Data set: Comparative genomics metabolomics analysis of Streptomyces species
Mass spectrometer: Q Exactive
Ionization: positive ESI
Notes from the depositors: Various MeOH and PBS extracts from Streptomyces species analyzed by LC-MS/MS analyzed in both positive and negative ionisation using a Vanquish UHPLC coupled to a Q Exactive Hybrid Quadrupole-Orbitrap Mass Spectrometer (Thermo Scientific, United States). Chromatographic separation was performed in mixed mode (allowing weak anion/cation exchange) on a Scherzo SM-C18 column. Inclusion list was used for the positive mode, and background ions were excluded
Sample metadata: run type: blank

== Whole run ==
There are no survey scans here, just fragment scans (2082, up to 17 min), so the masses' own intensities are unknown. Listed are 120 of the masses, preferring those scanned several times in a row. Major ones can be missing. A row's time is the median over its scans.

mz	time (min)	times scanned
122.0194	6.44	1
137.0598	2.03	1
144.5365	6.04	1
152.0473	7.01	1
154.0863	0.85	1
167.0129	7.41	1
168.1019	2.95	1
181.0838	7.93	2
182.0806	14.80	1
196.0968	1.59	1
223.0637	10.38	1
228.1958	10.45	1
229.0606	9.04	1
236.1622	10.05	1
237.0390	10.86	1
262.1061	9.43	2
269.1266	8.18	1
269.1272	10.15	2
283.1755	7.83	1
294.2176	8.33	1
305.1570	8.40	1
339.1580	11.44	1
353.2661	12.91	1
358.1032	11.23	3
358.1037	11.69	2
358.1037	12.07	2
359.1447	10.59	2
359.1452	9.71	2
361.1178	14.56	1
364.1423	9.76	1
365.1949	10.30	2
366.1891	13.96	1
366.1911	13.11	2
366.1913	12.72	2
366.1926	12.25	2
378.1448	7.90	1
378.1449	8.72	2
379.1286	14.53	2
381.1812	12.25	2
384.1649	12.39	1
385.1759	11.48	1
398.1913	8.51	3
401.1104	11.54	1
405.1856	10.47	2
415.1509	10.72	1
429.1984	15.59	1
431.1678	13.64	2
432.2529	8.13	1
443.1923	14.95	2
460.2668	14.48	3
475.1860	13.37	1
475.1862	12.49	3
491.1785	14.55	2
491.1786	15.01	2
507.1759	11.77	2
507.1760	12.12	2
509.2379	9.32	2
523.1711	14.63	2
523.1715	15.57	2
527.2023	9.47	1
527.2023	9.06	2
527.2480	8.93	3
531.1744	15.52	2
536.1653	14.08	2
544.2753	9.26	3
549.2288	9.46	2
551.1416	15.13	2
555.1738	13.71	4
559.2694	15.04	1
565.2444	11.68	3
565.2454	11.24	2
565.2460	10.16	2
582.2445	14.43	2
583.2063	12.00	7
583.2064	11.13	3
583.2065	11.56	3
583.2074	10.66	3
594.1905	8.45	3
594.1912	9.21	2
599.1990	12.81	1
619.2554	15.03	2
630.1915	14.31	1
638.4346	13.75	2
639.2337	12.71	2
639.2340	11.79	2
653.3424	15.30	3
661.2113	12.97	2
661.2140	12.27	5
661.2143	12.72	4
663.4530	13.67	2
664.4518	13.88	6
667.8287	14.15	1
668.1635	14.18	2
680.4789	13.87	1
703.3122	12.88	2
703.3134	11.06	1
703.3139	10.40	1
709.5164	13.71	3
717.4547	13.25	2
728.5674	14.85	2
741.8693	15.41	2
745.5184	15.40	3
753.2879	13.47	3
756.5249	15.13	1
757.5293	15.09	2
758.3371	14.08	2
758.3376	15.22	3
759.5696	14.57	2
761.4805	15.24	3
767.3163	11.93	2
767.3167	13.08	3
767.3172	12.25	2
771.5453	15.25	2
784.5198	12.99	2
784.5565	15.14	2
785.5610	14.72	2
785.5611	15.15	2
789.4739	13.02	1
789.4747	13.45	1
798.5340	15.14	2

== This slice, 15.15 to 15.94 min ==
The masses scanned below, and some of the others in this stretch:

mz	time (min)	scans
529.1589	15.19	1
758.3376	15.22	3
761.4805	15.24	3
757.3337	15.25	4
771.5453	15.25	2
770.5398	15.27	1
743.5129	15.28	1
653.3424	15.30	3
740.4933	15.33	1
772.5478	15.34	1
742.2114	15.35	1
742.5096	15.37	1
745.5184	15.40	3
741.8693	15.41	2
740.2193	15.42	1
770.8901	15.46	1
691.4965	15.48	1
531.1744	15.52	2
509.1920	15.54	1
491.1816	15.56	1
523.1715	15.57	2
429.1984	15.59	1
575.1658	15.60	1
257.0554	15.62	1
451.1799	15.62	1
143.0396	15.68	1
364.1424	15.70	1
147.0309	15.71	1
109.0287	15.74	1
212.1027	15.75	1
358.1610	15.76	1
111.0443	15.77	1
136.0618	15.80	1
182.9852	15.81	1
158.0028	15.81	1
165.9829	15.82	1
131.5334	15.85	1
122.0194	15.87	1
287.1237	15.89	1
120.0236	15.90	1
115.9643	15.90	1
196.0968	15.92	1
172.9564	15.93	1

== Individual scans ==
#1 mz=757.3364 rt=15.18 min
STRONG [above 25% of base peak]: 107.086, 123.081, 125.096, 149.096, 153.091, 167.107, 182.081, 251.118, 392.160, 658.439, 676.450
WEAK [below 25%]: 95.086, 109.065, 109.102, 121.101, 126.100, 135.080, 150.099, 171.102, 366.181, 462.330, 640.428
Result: By mass alone: 171.102 C9H15O3+, 125.096 C8H13O+, 123.081 C8H11O+, 121.101 C9H13+, 109.102 C8H13+, 109.065 C7H9O+, 107.086 C8H11+, 95.086 C7H11+.

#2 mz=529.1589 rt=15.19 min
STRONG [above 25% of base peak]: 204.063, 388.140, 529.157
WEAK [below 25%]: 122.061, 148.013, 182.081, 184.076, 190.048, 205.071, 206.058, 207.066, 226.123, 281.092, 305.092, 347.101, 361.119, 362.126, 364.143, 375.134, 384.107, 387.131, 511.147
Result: Mass differences fit C2H8NO4P to 388.140. Tentative formulas, best first: C29H25N2O8+ 0.16; C27H26N2NaO8+ 0.08.

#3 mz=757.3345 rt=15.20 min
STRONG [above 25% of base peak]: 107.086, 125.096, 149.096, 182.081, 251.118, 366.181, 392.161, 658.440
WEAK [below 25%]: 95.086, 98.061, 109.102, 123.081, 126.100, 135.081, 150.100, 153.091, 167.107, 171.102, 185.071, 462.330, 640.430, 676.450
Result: By mass alone: 171.102 C9H15O3+, 149.096 C10H13O+, 135.081 C9H11O+, 125.096 C8H13O+, 123.081 C8H11O+, 109.102 C8H13+, 107.086 C8H11+, 98.061 C5H8NO+, 95.086 C7H11+. Tentative formulas, best first: C30H53N4O18+ 0.22.

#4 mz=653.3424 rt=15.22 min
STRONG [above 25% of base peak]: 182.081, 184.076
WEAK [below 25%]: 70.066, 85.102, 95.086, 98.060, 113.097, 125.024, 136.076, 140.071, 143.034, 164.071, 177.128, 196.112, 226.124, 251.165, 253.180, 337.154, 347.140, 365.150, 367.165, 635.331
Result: By mass alone: 140.071 C7H10NO2+, 113.097 C7H13O+, 98.060 C5H8NO+, 85.102 C6H13+. Tentative formulas, best first: C36H49N2O9+ 0.39.

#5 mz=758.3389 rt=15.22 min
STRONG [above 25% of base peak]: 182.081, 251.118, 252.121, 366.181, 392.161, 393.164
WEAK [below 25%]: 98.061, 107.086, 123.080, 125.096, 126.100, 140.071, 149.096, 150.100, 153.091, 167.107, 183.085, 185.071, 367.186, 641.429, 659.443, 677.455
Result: By mass alone: 149.096 C10H13O+, 140.071 C7H10NO2+, 125.096 C8H13O+, 107.086 C8H11+, 98.061 C5H8NO+.

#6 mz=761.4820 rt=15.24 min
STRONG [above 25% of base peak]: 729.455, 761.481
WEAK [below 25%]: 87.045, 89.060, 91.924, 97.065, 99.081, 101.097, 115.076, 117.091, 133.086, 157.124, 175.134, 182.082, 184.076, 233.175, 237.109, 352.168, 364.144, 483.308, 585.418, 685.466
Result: Tentatively COC1CC(CC2CCC(C)C(C(C)C(=O)O)O2)OC2(OC(C)(C3CCC(C)(C4OC(C5OC(CO)(OC)C(C)CC5C)CC4C)O3)CC2C)C1C or a related isomer (C41H70O11, [M+Na]+). Confidence 0.50.
Chance of each structure for C41H70O11 [M+Na]+: COC1CC(CC2CCC(C)C(C(C)C(=O)O)O2)OC2(OC(C)(C3CCC(C)(C4OC(C5OC(CO)(OC)C(C)CC5C)CC4C)O3)CC2C)C1C, p=9%; COC1CC(CC2CCC(C)C(C(C)C(=O)O)O2)OC2(OC(C)(C3CCC(C)(C4OC(C5OC(OC)(OC)C(C)CC5C)CC4C)O3)CC2C)C1C (in silico), p=4%; not listed, p=87%
Annotated peaks: m/z 87.045 C4H7O2+; m/z 99.081 C6H11O+; m/z 115.076 C6H11O2+; m/z 117.091 C6H13O2+; m/z 175.134 C9H19O3+; m/z 585.418 C36H57O6+; m/z 685.466 C39H66NaO8+ (C2H4O3 lost); m/z 729.455 C40H66NaO10+ (CH4O lost); m/z 761.481 C41H70NaO11+ (precursor)

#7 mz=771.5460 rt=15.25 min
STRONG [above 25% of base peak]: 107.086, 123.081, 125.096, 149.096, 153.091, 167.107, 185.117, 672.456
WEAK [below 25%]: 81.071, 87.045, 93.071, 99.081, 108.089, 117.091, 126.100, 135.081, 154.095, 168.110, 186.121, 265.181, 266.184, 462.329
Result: C42H76NO11+; most likely C42H72O11 as [M+NH4]+. No structure assigned. What was isolated is the M+1 isotope of that ion. Confidence 0.90.

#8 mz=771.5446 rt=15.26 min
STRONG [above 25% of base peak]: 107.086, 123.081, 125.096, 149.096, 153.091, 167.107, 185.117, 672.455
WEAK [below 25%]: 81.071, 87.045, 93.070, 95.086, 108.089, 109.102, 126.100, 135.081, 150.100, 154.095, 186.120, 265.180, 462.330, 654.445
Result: C42H76NO11+; most likely C42H72O11 as [M+NH4]+. No structure assigned. What was isolated is the M+1 isotope of that ion. Confidence 0.91.

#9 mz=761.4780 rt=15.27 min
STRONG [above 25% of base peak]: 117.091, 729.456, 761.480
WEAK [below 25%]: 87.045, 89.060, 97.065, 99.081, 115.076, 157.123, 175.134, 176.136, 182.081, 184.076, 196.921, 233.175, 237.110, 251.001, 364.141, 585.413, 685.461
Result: C41H70NaO11+; most likely C41H70O11 as [M+Na]+. No structure assigned. Another ion of the same compound would help confirm this. Confidence 0.72.
Annotated peaks: m/z 87.045 C4H7O2+; m/z 97.065 C6H9O+; m/z 99.081 C6H11O+; m/z 115.076 C6H11O2+; m/z 117.091 C6H13O2+; m/z 157.123 C9H17O2+; m/z 175.134 C9H19O3+; m/z 233.175 C12H25O4+; m/z 237.110 C11H18NaO4+; m/z 585.413 C34H58NaO6+; m/z 729.456 C40H66NaO10+ (CH4O lost); m/z 761.480 C41H70NaO11+ (precursor)

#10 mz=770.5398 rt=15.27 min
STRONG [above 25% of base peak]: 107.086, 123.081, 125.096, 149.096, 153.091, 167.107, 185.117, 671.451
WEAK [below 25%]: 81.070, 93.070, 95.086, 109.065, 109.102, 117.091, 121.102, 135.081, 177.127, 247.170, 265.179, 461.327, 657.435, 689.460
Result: C42H76NO11+; most likely C42H72O11 as [M+NH4]+. No structure assigned. Confidence 0.98.
Annotated peaks: m/z 81.070 C6H9+; m/z 93.070 C7H9+; m/z 95.086 C7H11+; m/z 107.086 C8H11+; m/z 109.065 C7H9O+; m/z 109.102 C8H13+; m/z 117.091 C6H13O2+; m/z 121.102 C9H13+; m/z 123.081 C8H11O+; m/z 125.096 C8H13O+; m/z 135.081 C9H11O+; m/z 149.096 C10H13O+; m/z 153.091 C9H13O2+; m/z 167.107 C10H15O2+; m/z 177.127 C12H17O+; m/z 185.117 C10H17O3+; m/z 247.170 C16H23O2+; m/z 461.327 C28H45O5+; m/z 671.451 C40H63O8+

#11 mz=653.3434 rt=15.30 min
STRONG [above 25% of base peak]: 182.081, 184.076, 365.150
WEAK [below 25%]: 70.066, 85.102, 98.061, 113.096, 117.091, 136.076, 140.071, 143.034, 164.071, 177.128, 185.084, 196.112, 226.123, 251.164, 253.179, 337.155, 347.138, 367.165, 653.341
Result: Tentative formulas, best first: C36H49N2O9+ 0.50. The first would be C36H48N2O9 as [M+H]+. If C36H49N2O9+: assigned product ions: 367.165 C21H23N2O4+, 365.150 C21H21N2O4+, 337.155 C20H21N2O3+, 251.164 C15H23O3+, 196.112 C14H14N+, 184.076 C12H10NO+, 182.081 C9H12NO3+, 143.034 C6H7O4+, 140.071 C7H10NO2+, 113.096 C7H13O+, 98.061 C5H8NO+, 85.102 C6H13+.

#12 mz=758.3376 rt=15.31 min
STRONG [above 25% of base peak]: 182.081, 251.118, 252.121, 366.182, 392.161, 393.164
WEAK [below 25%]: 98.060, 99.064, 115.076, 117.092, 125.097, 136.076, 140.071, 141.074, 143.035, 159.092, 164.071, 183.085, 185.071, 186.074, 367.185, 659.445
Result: By mass alone: 143.035 C6H7O4+, 117.092 C6H13O2+, 98.060 C5H8NO+.

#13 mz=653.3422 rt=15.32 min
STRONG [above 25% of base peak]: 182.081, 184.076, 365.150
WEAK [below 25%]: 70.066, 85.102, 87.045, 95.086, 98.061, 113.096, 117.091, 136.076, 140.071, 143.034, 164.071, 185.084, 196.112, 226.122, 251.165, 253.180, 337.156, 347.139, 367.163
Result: By mass alone: 140.071 C7H10NO2+, 113.096 C7H13O+, 98.061 C5H8NO+, 85.102 C6H13+. Tentative formulas, best first: C36H49N2O9+ 0.16.

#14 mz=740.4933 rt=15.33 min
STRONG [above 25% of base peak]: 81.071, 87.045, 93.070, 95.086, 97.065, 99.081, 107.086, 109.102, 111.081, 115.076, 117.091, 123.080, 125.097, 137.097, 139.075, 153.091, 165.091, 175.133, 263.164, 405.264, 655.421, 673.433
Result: The ion is C40H70NO11+. Confidence 0.93.
Annotated peaks: m/z 81.071 C6H9+; m/z 87.045 C4H7O2+; m/z 93.070 C7H9+; m/z 95.086 C7H11+; m/z 97.065 C6H9O+; m/z 99.081 C6H11O+; m/z 107.086 C8H11+; m/z 109.102 C8H13+; m/z 111.081 C7H11O+; m/z 115.076 C6H11O2+; m/z 117.091 C6H13O2+; m/z 123.080 C8H11O+; m/z 125.097 C8H13O+; m/z 137.097 C9H13O+; m/z 139.075 C8H11O2+; m/z 153.091 C9H13O2+; m/z 165.091 C10H13O2+; m/z 175.133 C9H19O3+; m/z 263.164 C16H23O3+; m/z 405.264 C24H37O5+; m/z 655.421 C39H59O8+; m/z 673.433 C39H61O9+

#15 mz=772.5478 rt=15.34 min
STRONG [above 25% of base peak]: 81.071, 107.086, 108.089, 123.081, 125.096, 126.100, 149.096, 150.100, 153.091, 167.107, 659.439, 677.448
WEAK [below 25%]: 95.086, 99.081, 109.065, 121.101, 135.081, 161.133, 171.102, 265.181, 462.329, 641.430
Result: C42H76NO11+; most likely C42H72O11 as [M+NH4]+. No structure assigned. What was isolated is the M+2 isotope of that ion. Confidence 0.76.

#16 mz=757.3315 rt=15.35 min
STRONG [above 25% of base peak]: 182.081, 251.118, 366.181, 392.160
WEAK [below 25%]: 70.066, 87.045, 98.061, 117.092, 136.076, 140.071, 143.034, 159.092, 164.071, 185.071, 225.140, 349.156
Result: By mass alone: 140.071 C7H10NO2+, 98.061 C5H8NO+.

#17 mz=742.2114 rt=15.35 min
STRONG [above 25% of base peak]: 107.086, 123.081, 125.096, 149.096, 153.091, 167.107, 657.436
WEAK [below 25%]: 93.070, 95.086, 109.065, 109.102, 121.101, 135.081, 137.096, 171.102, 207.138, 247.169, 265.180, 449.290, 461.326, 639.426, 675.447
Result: By mass alone: 135.081 C9H11O+, 125.096 C8H13O+, 123.081 C8H11O+, 121.101 C9H13+, 109.102 C8H13+, 109.065 C7H9O+, 107.086 C8H11+, 95.086 C7H11+, 93.070 C7H9+. Tentative formulas, best first: C39H36NO14+ 0.10.

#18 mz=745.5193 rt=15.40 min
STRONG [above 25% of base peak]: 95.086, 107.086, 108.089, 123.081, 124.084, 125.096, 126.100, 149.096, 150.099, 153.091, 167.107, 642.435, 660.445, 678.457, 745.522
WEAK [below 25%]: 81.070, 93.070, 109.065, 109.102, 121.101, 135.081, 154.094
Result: Tentative composition C39H73N2O11+. Another ion of the same compound would help confirm this. Confidence 0.84.
Annotated peaks: m/z 81.070 C6H9+; m/z 93.070 C7H9+; m/z 95.086 C7H11+; m/z 107.086 C8H11+; m/z 109.065 C7H9O+; m/z 109.102 C8H13+; m/z 121.101 C9H13+; m/z 123.081 C8H11O+; m/z 125.096 C8H13O+; m/z 135.081 C9H11O+; m/z 149.096 C10H13O+; m/z 153.091 C9H13O2+; m/z 167.107 C10H15O2+; m/z 642.435 C35H62O10+•; m/z 660.445 C35H64O11+•; m/z 745.522 C39H73N2O11+ (precursor)

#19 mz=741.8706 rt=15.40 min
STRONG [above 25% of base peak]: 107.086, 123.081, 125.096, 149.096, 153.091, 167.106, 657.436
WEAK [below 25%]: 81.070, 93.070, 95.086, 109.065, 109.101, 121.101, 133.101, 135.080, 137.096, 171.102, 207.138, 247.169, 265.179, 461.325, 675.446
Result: By mass alone: 133.101 C10H13+, 125.096 C8H13O+, 123.081 C8H11O+, 121.101 C9H13+, 109.101 C8H13+, 109.065 C7H9O+, 107.086 C8H11+, 95.086 C7H11+, 93.070 C7H9+, 81.070 C6H9+.

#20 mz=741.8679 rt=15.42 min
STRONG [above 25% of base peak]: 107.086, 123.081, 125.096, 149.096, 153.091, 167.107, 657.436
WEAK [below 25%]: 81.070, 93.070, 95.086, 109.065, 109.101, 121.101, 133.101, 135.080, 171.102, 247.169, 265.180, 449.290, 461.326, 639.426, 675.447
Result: By mass alone: 133.101 C10H13+, 125.096 C8H13O+, 123.081 C8H11O+, 121.101 C9H13+, 109.101 C8H13+, 109.065 C7H9O+, 107.086 C8H11+, 95.086 C7H11+, 93.070 C7H9+, 81.070 C6H9+.

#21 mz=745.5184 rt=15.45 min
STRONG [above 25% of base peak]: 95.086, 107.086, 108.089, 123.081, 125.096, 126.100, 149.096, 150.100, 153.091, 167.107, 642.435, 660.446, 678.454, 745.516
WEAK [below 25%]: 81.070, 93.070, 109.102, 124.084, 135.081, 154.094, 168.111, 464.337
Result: By mass alone: 149.096 C10H13O+, 135.081 C9H11O+, 125.096 C8H13O+, 123.081 C8H11O+, 109.102 C8H13+, 107.086 C8H11+, 95.086 C7H11+, 93.070 C7H9+, 81.070 C6H9+.

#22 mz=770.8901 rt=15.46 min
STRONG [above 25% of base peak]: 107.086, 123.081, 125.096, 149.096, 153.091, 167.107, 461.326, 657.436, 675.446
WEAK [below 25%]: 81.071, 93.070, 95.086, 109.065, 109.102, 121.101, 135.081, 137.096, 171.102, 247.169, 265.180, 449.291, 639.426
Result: By mass alone: 171.102 C9H15O3+, 149.096 C10H13O+, 135.081 C9H11O+, 125.096 C8H13O+, 123.081 C8H11O+, 121.101 C9H13+, 109.102 C8H13+, 109.065 C7H9O+, 107.086 C8H11+, 95.086 C7H11+, 93.070 C7H9+, 81.071 C6H9+.

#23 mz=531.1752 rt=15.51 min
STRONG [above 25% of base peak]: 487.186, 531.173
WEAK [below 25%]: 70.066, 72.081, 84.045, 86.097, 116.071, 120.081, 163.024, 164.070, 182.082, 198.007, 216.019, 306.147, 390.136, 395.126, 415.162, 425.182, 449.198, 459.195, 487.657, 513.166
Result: Mass differences fit H2O to 513.166, CO2 to 487.186. By mass alone: 120.081 C8H10N+, 116.071 C5H10NO2+, 86.097 C5H12N+, 72.081 C4H10N+, 70.066 C4H8N+.

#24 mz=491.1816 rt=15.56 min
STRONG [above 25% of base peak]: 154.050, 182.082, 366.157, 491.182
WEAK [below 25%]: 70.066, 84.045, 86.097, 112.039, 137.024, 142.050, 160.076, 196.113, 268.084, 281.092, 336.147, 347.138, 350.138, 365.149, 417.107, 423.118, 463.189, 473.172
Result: Tentative composition C27H27N2O7+. Confidence 0.86.
Annotated peaks: m/z 70.066 C4H8N+; m/z 84.045 C4H6NO+; m/z 86.097 C5H12N+; m/z 112.039 C5H6NO2+; m/z 137.024 C7H5O3+; m/z 142.050 C6H8NO3+; m/z 154.050 C7H8NO3+; m/z 160.076 C10H10NO+; m/z 182.082 C9H12NO3+; m/z 196.113 C14H14N+; m/z 281.092 C16H13N2O3+; m/z 336.147 C20H20N2O3+•; m/z 347.138 C18H21NO6+•; m/z 350.138 C21H20NO4+; m/z 365.149 C21H21N2O4+; m/z 463.189 C26H27N2O6+ (CO lost); m/z 473.172 C27H25N2O6+ (H2O lost); m/z 491.182 C27H27N2O7+ (precursor)

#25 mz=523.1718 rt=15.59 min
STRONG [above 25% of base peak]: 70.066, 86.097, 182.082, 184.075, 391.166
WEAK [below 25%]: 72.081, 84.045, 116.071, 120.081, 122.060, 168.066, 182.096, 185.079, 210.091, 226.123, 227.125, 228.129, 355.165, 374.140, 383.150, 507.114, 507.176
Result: By mass alone: 122.060 C7H8NO+, 120.081 C8H10N+, 116.071 C5H10NO2+, 86.097 C5H12N+, 84.045 C4H6NO+, 72.081 C4H10N+, 70.066 C4H8N+. Often a marker: 120.081 (phenylalanine immonium), 84.045 (glutamate or glutamine fragment), 70.066 (proline immonium); isomers are possible.

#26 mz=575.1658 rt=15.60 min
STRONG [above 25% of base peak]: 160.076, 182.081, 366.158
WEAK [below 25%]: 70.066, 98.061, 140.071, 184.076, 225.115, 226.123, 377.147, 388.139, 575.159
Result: By mass alone: 98.061 C5H8NO+. Tentative formulas, best first: C30H27N2O10+ 0.27.

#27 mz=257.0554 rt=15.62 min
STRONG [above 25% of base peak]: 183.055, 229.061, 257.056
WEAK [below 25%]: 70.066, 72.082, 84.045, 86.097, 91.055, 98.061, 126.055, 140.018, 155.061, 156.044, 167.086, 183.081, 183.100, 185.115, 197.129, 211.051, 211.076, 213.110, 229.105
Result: C13H9N2O4+; most likely C13H8N2O4 as [M+H]+. No structure assigned. Confidence 0.84.
Annotated peaks: m/z 155.061 C10H7N2+; m/z 183.055 C11H7N2O+ (C2H2O3 lost); m/z 211.051 C12H7N2O2+ (CH2O2 lost); m/z 229.061 C12H9N2O3+ (CO lost); m/z 257.056 C13H9N2O4+ (precursor)

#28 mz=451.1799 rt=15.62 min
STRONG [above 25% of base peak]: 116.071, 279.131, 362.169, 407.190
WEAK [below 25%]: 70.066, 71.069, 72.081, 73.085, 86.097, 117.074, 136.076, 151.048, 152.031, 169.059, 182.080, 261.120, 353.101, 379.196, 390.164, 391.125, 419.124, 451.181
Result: C18H28N4NaO8+; most likely C18H28N4O8 as [M+Na]+. No structure assigned. Confidence 0.93. Class: Carboxylic acids and derivatives. Another ion of the same compound would help confirm this.
Annotated peaks: m/z 70.066 C4H8N+; m/z 72.081 C4H10N+; m/z 116.071 C5H10NO2+; m/z 136.076 C8H10NO+; m/z 169.059 C5H10N2NaO3+; m/z 182.080 C7H13NNaO3+; m/z 261.120 C9H17N4O5+; m/z 362.169 C16H25N3NaO5+ (C2H3NO3 lost); m/z 379.196 C16H28N4NaO5+ (C2O3 lost); m/z 390.164 C17H25N3NaO6+ (CH3NO2 lost); m/z 407.190 C17H28N4NaO6+ (CO2 lost); m/z 451.181 C18H28N4NaO8+ (precursor)

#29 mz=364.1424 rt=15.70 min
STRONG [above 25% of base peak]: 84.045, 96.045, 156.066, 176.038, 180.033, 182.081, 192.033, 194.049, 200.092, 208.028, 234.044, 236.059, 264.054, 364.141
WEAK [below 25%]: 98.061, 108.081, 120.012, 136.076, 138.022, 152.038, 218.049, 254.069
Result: Tentative formulas, best first: C15H26NO7S+ 0.86. If C15H26NO7S+: assigned product ions: 264.054 C9H14NO6S+, 254.069 C8H16NO6S+, 236.059 C8H14NO5S+, 234.044 C8H12NO5S+, 218.049 C8H12NO4S+, 208.028 C6H10NO5S+, 200.092 C9H14NO4+, 194.049 C6H12NO4S+, 192.033 C6H10NO4S+, 182.081 C9H12NO3+, 180.033 C5H10NO4S+, 176.038 C6H10NO3S+, 156.066 C7H10NO3+, 152.038 C4H10NO3S+, 138.022 C3H8NO3S+, 136.076 C8H10NO+, 120.012 C3H6NO2S+, 108.081 C7H10N+, 98.061 C5H8NO+, 96.045 C5H6NO+, 84.045 C4H6NO+.

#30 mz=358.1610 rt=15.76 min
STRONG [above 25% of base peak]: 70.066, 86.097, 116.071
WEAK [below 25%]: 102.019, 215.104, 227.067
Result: Tentative composition C15H24N3O7+. Confidence 0.52.
Annotated peaks: m/z 70.066 C4H8N+; m/z 86.097 C5H12N+; m/z 116.071 C5H10NO2+; m/z 215.104 C9H15N2O4+

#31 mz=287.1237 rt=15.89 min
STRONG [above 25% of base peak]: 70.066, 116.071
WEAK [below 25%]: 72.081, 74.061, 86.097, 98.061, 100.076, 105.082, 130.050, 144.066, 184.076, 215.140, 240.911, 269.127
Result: Tentative composition C12H19N2O6+. Confidence 0.71.
Annotated peaks: m/z 70.066 C4H8N+; m/z 74.061 C3H8NO+; m/z 86.097 C5H12N+; m/z 98.061 C5H8NO+; m/z 116.071 C5H10NO2+; m/z 130.050 C5H8NO3+; m/z 144.066 C6H10NO3+

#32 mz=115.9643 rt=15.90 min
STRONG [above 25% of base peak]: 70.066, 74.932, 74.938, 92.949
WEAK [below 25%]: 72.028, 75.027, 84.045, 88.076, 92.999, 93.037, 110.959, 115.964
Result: No confident match or formula.

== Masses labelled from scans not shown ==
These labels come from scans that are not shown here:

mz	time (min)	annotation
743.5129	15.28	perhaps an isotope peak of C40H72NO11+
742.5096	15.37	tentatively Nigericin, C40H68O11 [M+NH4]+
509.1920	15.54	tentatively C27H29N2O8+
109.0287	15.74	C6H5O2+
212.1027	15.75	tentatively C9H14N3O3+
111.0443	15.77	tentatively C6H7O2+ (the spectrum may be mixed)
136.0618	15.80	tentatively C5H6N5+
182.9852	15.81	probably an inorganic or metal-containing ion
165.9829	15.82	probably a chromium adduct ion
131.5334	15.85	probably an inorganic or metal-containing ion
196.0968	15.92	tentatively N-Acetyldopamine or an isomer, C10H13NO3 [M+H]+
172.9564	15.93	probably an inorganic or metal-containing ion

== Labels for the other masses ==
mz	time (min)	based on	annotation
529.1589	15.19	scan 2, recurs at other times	unknown (perhaps background, or a peak's tail)
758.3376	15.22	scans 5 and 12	unknown
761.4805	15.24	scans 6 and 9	tentatively COC1CC(CC2CCC(C)C(C(C)C(=O)O)O2)OC2(OC(C)(C3CCC(C)(C4OC(C5OC(CO)(OC)C(C)CC5C)CC4C)O3)CC2C)C1C or an isomer, C41H70O11 [M+Na]+
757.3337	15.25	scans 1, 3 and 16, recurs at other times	unknown (perhaps background, or a peak's tail)
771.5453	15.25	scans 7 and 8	perhaps an isotope peak of C42H76NO11+
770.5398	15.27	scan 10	probably C42H72O11 [M+NH4]+
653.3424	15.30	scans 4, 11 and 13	unknown
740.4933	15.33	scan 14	C40H70NO11+
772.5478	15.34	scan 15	perhaps an isotope peak of C42H76NO11+
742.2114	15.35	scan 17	unknown
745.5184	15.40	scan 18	tentatively C39H73N2O11+
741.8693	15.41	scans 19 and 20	unknown
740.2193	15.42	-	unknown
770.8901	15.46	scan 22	unknown
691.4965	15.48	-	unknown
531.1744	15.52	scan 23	unknown
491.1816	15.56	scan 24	tentatively C27H27N2O7+
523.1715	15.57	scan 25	unknown
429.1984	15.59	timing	probably [M+H]+ of the molecule that gives 451.1799 (C18H28N4O8)
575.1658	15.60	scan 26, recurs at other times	unknown (perhaps background, or a peak's tail)
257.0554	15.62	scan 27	probably C13H8N2O4 [M+H]+
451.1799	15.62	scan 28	probably C18H28N4O8 [M+Na]+
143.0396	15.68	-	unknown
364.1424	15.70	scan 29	unknown
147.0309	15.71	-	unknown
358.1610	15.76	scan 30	tentatively C15H24N3O7+
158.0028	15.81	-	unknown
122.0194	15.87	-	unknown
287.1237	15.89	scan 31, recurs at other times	tentatively C12H19N2O6+ (perhaps background, or a peak's tail)
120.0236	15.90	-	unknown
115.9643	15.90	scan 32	unknown

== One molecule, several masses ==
- At 15.62 min, 2 masses probably come from one molecule, C18H28N4O8: 451.1799 [M+Na]+ and 429.1984 [M+H]+.